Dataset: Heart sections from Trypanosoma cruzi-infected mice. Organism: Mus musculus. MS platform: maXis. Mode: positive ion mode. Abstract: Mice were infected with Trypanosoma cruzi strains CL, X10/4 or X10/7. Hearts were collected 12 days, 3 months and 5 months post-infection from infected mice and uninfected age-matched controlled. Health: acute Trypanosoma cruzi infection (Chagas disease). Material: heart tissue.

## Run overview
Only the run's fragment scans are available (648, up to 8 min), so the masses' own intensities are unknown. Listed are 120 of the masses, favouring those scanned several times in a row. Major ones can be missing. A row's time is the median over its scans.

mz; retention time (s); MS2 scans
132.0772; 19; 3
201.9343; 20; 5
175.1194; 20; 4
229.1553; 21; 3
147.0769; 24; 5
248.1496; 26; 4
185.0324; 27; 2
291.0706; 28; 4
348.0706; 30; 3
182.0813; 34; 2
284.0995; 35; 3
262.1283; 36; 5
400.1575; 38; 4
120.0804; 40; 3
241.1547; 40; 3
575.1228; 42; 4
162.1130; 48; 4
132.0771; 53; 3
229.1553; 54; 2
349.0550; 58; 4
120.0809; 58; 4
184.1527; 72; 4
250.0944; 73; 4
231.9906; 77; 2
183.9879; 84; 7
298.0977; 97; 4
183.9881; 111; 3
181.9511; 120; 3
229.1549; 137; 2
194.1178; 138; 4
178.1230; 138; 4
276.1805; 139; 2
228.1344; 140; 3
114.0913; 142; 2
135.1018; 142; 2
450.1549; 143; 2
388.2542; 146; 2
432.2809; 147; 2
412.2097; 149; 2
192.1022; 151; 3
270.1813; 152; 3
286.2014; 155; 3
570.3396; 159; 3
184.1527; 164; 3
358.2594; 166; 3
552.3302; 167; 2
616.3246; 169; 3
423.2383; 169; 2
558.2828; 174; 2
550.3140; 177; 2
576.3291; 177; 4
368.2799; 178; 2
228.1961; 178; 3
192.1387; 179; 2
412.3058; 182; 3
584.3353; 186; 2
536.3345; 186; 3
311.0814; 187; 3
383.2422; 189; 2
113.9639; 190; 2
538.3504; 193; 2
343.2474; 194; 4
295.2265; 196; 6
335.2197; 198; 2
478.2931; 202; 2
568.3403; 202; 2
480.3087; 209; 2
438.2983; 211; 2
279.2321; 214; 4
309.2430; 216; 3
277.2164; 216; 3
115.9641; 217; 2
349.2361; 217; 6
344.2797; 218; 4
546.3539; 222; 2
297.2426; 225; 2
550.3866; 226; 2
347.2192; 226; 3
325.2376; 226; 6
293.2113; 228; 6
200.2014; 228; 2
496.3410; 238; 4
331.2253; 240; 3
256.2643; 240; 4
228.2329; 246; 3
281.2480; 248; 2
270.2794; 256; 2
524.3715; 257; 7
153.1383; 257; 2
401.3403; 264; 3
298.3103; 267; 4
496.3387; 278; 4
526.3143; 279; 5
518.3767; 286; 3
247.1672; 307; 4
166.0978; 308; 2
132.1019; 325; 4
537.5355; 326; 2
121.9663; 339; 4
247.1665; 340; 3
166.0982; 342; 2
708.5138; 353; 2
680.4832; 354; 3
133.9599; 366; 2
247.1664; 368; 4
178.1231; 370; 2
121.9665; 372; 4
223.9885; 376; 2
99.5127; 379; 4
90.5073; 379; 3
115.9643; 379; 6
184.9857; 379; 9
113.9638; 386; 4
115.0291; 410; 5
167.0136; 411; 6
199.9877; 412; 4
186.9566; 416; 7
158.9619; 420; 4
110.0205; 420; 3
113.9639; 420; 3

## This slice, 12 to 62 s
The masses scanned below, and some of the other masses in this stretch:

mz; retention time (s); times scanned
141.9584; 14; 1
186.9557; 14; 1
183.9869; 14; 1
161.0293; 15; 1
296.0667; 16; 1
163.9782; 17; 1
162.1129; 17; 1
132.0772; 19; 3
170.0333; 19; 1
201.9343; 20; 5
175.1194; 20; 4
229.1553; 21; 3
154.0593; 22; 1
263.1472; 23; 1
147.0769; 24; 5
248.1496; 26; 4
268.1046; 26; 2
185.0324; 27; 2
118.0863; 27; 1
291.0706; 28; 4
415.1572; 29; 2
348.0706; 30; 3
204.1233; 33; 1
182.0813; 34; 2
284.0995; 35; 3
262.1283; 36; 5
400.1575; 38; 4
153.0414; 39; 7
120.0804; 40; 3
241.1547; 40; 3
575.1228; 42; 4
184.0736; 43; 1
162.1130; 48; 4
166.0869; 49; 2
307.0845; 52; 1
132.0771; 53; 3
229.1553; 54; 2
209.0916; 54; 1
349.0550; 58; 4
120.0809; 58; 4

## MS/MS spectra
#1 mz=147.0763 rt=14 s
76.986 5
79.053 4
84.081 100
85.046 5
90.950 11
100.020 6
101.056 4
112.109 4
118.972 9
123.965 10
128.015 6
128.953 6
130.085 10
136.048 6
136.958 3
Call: The ion is C5H11N2O3+. This scan alone may not settle the call.

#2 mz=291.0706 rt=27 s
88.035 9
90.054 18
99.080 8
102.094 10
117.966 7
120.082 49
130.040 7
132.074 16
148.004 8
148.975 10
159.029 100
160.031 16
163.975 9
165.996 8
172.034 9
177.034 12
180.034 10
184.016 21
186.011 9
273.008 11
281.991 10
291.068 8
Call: Tentatively Inosine, O=c1nc[nH]c2c1ncn2C1OC(CO)C(O)C1O (C10H12N4O5, [M+Na]+). Class: Purine nucleosides. This scan alone may not settle the call.
Peak assignments:
- 90.054 C3H8NO2+
- 99.080 C6H11O+
- 120.082 C8H10N+
- 130.040 C7H4N3+
- 186.011 C3H5N3NaO5+
- 291.068 precursor
Candidates for C10H12N4O5 [M+Na]+, with the chance of each:
- 0.69 Inosine, O=c1nc[nH]c2c1ncn2C1OC(CO)C(O)C1O
- 0.04 Allopurinol riboside, OCC1OC(n2ncc3c(O)ncnc32)C(O)C1O
- 0.27 not listed

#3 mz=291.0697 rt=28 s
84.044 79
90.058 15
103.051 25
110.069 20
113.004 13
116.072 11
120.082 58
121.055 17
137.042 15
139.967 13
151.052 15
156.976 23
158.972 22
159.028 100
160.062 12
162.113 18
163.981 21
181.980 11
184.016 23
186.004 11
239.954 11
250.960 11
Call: Tentatively Inosine, O=c1nc[nH]c2c1ncn2C1OC(CO)C(O)C1O (C10H12N4O5, [M+Na]+). Class: Purine nucleosides. This scan alone may not settle the call.
Peak assignments:
- 84.044 C4H6NO+
- 120.082 C8H10N+
- 160.062 C6H10NO4+
- 181.980 C3HN3NaO5+
Candidates for C10H12N4O5 [M+Na]+, with the chance of each:
- 0.68 Inosine, O=c1nc[nH]c2c1ncn2C1OC(CO)C(O)C1O
- 0.03 Allopurinol riboside, OCC1OC(n2ncc3c(O)ncnc32)C(O)C1O
- 0.29 not listed

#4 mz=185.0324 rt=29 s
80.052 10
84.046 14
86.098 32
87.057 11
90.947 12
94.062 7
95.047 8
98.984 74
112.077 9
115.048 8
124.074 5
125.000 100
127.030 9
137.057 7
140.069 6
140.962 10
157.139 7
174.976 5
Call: Tentatively Glutamine, NC(=O)CCC(N)C(=O)O (C5H10N2O3, [M+K]+). This ion alone may not settle the call.
Peak assignments:
- 84.046 C4H6NO+
- 87.057 C3H7N2O+ (loss of C2H3KO2)
- 98.984 C2H4KO2+ (loss of C3H6N2O)
- 125.000 C4H6KO2+ (loss of CH4N2O)

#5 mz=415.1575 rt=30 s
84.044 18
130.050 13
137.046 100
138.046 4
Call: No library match. No formula scored well. Small ions: 130.050 C5H8NO3+, 84.044 C4H6NO+. Commonly read as 84.044 (glutamate or glutamine fragment), though other structures fit.

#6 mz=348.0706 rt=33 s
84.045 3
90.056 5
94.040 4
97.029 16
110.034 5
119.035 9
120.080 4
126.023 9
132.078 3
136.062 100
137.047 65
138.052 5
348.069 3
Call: [M+H]+ of C10H14N5O7P, probably adenosine 5'-monophosphate, Nc1ncnc2c1ncn2C1OC(COP(=O)(O)O)C(O)C1O. Class: Purine nucleotides.
Peak assignments:
- 90.056 C3H8NO2+
- 97.029 C5H5O2+
- 110.034 C4H4N3O+
- 348.069 precursor
Candidates for C10H14N5O7P [M+H]+, with the chance of each:
- 0.77 adenosine 5'-monophosphate, Nc1ncnc2c1ncn2C1OC(COP(=O)(O)O)C(O)C1O
- 0.03 3'-AMP, Nc1ncnc2c1ncn2C1OC(CO)C(OP(=O)(O)O)C1O
- 0.20 not listed

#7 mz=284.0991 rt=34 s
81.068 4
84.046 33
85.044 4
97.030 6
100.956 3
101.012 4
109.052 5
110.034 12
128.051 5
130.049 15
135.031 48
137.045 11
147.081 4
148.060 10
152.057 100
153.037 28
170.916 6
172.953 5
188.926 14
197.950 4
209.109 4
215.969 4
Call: [M+H]+ of C10H13N5O5; a weak lead is Guanosine, Nc1nc2c(ncn2C2OC(CO)C(O)C2O)c(=O)[nH]1 or something close to it. Class: Purine nucleosides.
Peak assignments:
- 84.046 C4H6NO+
- 110.034 C4H4N3O+
- 130.049 C5H8NO3+
- 135.031 C5H3N4O+
- 148.060 C5H10NO4+
- 152.057 C5H6N5O+

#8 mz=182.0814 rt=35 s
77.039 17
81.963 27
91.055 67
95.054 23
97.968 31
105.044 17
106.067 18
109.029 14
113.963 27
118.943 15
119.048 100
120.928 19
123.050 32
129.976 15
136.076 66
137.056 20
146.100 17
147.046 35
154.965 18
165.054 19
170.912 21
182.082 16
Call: The ion is C9H12NO3+. Much of the strong signal is not assigned to this ion.

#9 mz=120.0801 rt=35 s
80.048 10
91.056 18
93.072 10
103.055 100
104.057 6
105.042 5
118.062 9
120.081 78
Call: The ion is C8H10N+. This scan alone may not settle the call.
Peak assignments:
- 80.048 C5H6N+ (loss of C3H4)
- 103.055 C8H7+ (loss of NH3)
- 120.081 precursor

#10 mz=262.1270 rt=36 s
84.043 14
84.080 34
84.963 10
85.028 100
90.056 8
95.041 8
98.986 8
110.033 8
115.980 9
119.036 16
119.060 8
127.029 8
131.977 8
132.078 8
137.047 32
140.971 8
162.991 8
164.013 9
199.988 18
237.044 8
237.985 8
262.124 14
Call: Tentatively the lipid CAR 4:1;O2 (C11H19NO6, [M+H]+). This scan alone may not settle the call.
Peak assignments:
- 84.043 C4H6NO+
- 84.080 C5H10N+
- 85.028 C4H5O2+
- 90.056 C3H8NO2+

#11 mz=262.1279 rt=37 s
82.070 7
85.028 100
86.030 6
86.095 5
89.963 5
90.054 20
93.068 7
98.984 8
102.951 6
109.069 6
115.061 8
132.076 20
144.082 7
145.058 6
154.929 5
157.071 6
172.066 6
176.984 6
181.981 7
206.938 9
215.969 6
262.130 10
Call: Tentatively the lipid CAR 4:1;O2 (C11H19NO6, [M+H]+). This scan alone may not settle the call.
Peak assignments:
- 85.028 C4H5O2+
- 90.054 C3H8NO2+
- 262.130 precursor

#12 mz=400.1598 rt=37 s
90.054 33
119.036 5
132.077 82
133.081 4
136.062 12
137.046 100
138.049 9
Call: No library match. Tentative formulas, best first: C19H30NO4S2+ 0.10. Small ions: 90.054 C3H8NO2+.

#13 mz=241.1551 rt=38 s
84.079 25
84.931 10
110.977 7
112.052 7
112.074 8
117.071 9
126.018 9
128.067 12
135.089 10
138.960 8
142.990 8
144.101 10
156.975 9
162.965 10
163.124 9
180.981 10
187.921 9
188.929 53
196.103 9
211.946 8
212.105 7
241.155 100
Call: Ion formula probably C12H21N2O3+. This scan alone may not settle the call.

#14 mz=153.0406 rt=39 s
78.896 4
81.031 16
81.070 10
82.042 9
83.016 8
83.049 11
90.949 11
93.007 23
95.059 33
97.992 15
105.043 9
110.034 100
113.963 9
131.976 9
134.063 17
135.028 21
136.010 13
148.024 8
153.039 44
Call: C5H5N4O2+; most likely C5H4N4O2 as [M+H]+. No structure assigned.

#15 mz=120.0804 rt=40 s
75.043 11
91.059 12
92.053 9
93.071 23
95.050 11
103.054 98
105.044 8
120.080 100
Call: The ion is C8H10N+. This scan alone may not settle the call.
Peak assignments:
- 93.071 C7H9+ (loss of HCN)
- 103.054 C8H7+ (loss of NH3)
- 120.080 precursor

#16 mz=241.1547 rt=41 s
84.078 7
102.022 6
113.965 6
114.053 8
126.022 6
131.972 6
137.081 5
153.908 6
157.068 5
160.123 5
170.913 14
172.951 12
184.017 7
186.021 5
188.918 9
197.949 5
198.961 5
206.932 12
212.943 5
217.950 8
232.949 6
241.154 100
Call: Ion formula probably C12H21N2O3+. This scan alone may not settle the call.

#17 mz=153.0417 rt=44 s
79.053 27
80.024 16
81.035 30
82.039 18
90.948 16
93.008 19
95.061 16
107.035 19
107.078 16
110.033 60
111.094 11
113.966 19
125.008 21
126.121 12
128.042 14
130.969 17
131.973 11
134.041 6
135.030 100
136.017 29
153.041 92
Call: C5H5N4O2+; most likely C5H4N4O2 as [M+H]+. No structure assigned.

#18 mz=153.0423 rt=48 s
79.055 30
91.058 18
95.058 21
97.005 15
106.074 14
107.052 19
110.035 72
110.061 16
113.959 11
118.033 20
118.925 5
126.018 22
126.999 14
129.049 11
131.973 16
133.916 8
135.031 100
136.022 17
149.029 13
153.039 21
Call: Ion formula probably C5H5N4O2+. This scan alone may not settle the call.

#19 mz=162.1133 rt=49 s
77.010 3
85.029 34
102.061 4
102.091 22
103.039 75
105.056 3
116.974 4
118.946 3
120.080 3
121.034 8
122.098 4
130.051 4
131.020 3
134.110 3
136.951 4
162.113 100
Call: The ion is C7H16NO3+. This scan alone may not settle the call.
Peak assignments:
- 85.029 C4H5O2+
- 102.091 C5H12NO+ (loss of C2H4O2)
- 103.039 C4H7O3+ (loss of C3H9N)
- 105.056 C4H9O3+ (loss of C3H7N)
- 162.113 precursor

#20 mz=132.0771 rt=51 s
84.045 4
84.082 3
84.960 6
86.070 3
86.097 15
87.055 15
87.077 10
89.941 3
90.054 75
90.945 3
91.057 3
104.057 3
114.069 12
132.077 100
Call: Tentatively Creatine, CN(CC(=O)O)C(=N)N (C4H9N3O2, [M+H]+). Class: Carboxylic acids and derivatives. This scan alone may not settle the call.
Peak assignments:
- 86.070 C3H8N3+ (loss of CH2O2)
- 87.055 C3H7N2O+ (loss of CH3NO)
- 90.054 C3H8NO2+ (loss of CH2N2)
- 132.077 precursor
Candidates for C4H9N3O2 [M+H]+, with the chance of each:
- 0.62 Creatine, CN(CC(=O)O)C(=N)N
- 0.04 2-carbamimidamidopropanoic acid, CC(NC(=N)N)C(=O)O
- 0.03 2-[[(E)-aminomethylideneamino]-methylamino]acetic acid, CN(CC(=O)O)N=CN
- 0.31 not listed

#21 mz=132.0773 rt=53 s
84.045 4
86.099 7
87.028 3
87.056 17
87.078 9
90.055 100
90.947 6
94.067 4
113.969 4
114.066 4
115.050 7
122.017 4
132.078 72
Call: [M+H]+ of C4H9N3O2, probably Creatine, CN(CC(=O)O)C(=N)N. Class: Carboxylic acids and derivatives.
Peak assignments:
- 87.056 C3H7N2O+ (loss of CH3NO)
- 90.055 C3H8NO2+ (loss of CH2N2)
- 115.050 C4H7N2O2+ (loss of NH3)
- 132.078 precursor
Candidates for C4H9N3O2 [M+H]+, with the chance of each:
- 0.84 Creatine, CN(CC(=O)O)C(=N)N
- 0.16 not listed

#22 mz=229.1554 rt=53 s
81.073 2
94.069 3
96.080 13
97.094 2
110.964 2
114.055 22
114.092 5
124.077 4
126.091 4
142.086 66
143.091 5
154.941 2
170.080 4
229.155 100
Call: Tentatively Tmap, CC(C(=O)N1CCCC1C(=O)[O-])[N+](C)(C)C (C11H21N2O3, [M]+).
Peak assignments:
- 96.080 C6H10N+
- 114.055 C5H8NO2+
- 114.092 C6H12NO+
- 124.077 C7H10NO+
- 126.091 C7H12NO+
- 142.086 C7H12NO2+ (loss of C4H9NO)
- 170.080 C8H12NO3+ (loss of C3H9N)
- 229.155 precursor
Candidates, with the chance of each:
- 0.66 Tmap, CC(C(=O)N1CCCC1C(=O)[O-])[N+](C)(C)C as [M]+
- 0.03 C[N+](C)(C)CCC(=O)N1CCCC1C(=O)O as [M]+ (in silico)
- 0.31 not listed

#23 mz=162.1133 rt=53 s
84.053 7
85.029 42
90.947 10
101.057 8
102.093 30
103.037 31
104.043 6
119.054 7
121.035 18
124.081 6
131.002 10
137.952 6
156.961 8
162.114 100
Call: The ion is C7H16NO3+. This scan alone may not settle the call.

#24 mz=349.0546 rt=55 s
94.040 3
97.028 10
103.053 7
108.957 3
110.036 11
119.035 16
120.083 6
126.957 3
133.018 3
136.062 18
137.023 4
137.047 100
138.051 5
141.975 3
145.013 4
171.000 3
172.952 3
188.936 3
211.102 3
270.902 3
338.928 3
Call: Likely Inosine-5'-monophosphate, O=c1nc[nH]c2c1ncn2C1OC(COP(=O)(O)O)C(O)C1O or a close isomer (C10H13N4O8P, [M+H]+).
Peak assignments:
- 97.028 C5H5O2+
- 103.053 C8H7+
- 119.035 C5H3N4+
Candidates for C10H13N4O8P [M+H]+, with the chance of each:
- 0.48 Inosine-5'-monophosphate, O=c1nc[nH]c2c1ncn2C1OC(COP(=O)(O)O)C(O)C1O
- 0.07 Inosine 2'-phosphate, O=c1nc[nH]c2c1ncn2C1OC(CO)C(O)C1OP(=O)(O)O
- 0.04 inosine 3'-monophosphate, O=P(O)(O)OC1C(CO)OC(n2cnc3c(O)ncnc32)C1O
- 0.03 O=P(O)(O)OCC1OC(Oc2ncnc3nc[nH]c23)C(O)C1O
- 0.38 not listed

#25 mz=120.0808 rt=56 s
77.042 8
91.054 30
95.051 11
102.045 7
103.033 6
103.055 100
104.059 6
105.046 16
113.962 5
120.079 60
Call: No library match. Tentative formulas, best first: C8H10N+ 0.95. Under C8H10N+: fragments: 103.055 C8H7+, 91.054 C7H7+. Mass differences fit NH3 to 103.055.

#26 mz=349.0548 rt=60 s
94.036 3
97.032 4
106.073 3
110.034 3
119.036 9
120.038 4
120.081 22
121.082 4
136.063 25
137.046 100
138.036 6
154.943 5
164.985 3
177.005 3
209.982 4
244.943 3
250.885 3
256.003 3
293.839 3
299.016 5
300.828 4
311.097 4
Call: Tentatively Inosine-5'-monophosphate, O=c1nc[nH]c2c1ncn2C1OC(COP(=O)(O)O)C(O)C1O (C10H13N4O8P, [M+H]+).
Peak assignments:
- 120.081 C8H10N+
- 137.046 C5H5N4O+
- 299.016 C9H8N4O6P+
Candidates for C10H13N4O8P [M+H]+, with the chance of each:
- 0.56 Inosine-5'-monophosphate, O=c1nc[nH]c2c1ncn2C1OC(COP(=O)(O)O)C(O)C1O
- 0.07 inosine 3'-monophosphate, O=P(O)(O)OC1C(CO)OC(n2cnc3c(O)ncnc32)C1O
- 0.05 O=P(O)(O)OCC1OC(n2cnc3nc(O)ncc32)C(O)C1O
- 0.05 Inosine 2'-phosphate, O=c1nc[nH]c2c1ncn2C1OC(CO)C(O)C1OP(=O)(O)O
- 0.27 not listed

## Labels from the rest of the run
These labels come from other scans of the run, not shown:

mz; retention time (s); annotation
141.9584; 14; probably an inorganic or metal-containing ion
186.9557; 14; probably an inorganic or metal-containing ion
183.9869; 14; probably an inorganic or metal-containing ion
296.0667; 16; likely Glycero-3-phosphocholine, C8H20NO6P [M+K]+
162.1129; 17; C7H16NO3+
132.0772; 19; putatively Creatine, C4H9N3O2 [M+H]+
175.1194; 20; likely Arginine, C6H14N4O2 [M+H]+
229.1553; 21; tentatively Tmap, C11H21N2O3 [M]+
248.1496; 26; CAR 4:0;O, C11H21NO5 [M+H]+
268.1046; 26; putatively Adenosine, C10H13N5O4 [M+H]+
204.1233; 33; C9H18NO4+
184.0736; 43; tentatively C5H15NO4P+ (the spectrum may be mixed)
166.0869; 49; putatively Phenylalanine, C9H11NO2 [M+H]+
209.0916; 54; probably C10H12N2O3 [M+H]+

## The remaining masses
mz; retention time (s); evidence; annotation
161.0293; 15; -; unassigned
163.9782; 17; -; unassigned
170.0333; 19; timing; probably [M+K]+ of the molecule that gives 132.0772 (putatively Creatine)
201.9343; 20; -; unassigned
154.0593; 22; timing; probably [M+Na]+ of the molecule that gives 132.0772 (putatively Creatine)
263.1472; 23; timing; probably [2M+H]+ of the molecule that gives 132.0772 (putatively Creatine)
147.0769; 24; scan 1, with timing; probably [M+H]+ of the molecule that gives 185.0324 (tentatively Glutamine)
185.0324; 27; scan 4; tentatively Glutamine, C5H10N2O3 [M+K]+
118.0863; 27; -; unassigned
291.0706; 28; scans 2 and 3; tentatively Inosine, C10H12N4O5 [M+Na]+
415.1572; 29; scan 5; unassigned
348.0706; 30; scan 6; likely adenosine 5'-monophosphate, C10H14N5O7P [M+H]+
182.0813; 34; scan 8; probably C9H12NO3+ (the spectrum may be mixed)
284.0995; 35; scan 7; tentatively Guanosine or an isomer, C10H13N5O5 [M+H]+
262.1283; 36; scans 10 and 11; tentatively CAR 4:1;O2, C11H19NO6 [M+H]+
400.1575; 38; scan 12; unassigned
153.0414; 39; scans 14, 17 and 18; probably C5H4N4O2 [M+H]+
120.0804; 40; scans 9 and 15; probably C8H10N+
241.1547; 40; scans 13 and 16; tentatively C12H21N2O3+
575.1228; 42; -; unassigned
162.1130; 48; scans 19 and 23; probably C7H16NO3+
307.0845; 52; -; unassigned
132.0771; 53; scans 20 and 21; likely Creatine, C4H9N3O2 [M+H]+
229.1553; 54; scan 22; tentatively Tmap, C11H21N2O3 [M]+
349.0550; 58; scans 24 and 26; likely Inosine-5'-monophosphate or an isomer, C10H13N4O8P [M+H]+
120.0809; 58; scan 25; unassigned

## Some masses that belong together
- At 19 s, 4 masses probably come from one molecule, putatively Creatine (C4H9N3O2): 132.0772 [M+H]+, 154.0593 [M+Na]+, 170.0333 [M+K]+ and 263.1472 [2M+H]+.
- At 27 s, 2 masses probably come from one molecule, tentatively Glutamine (C5H10N2O3): 185.0324 [M+K]+ and 147.0769 [M+H]+.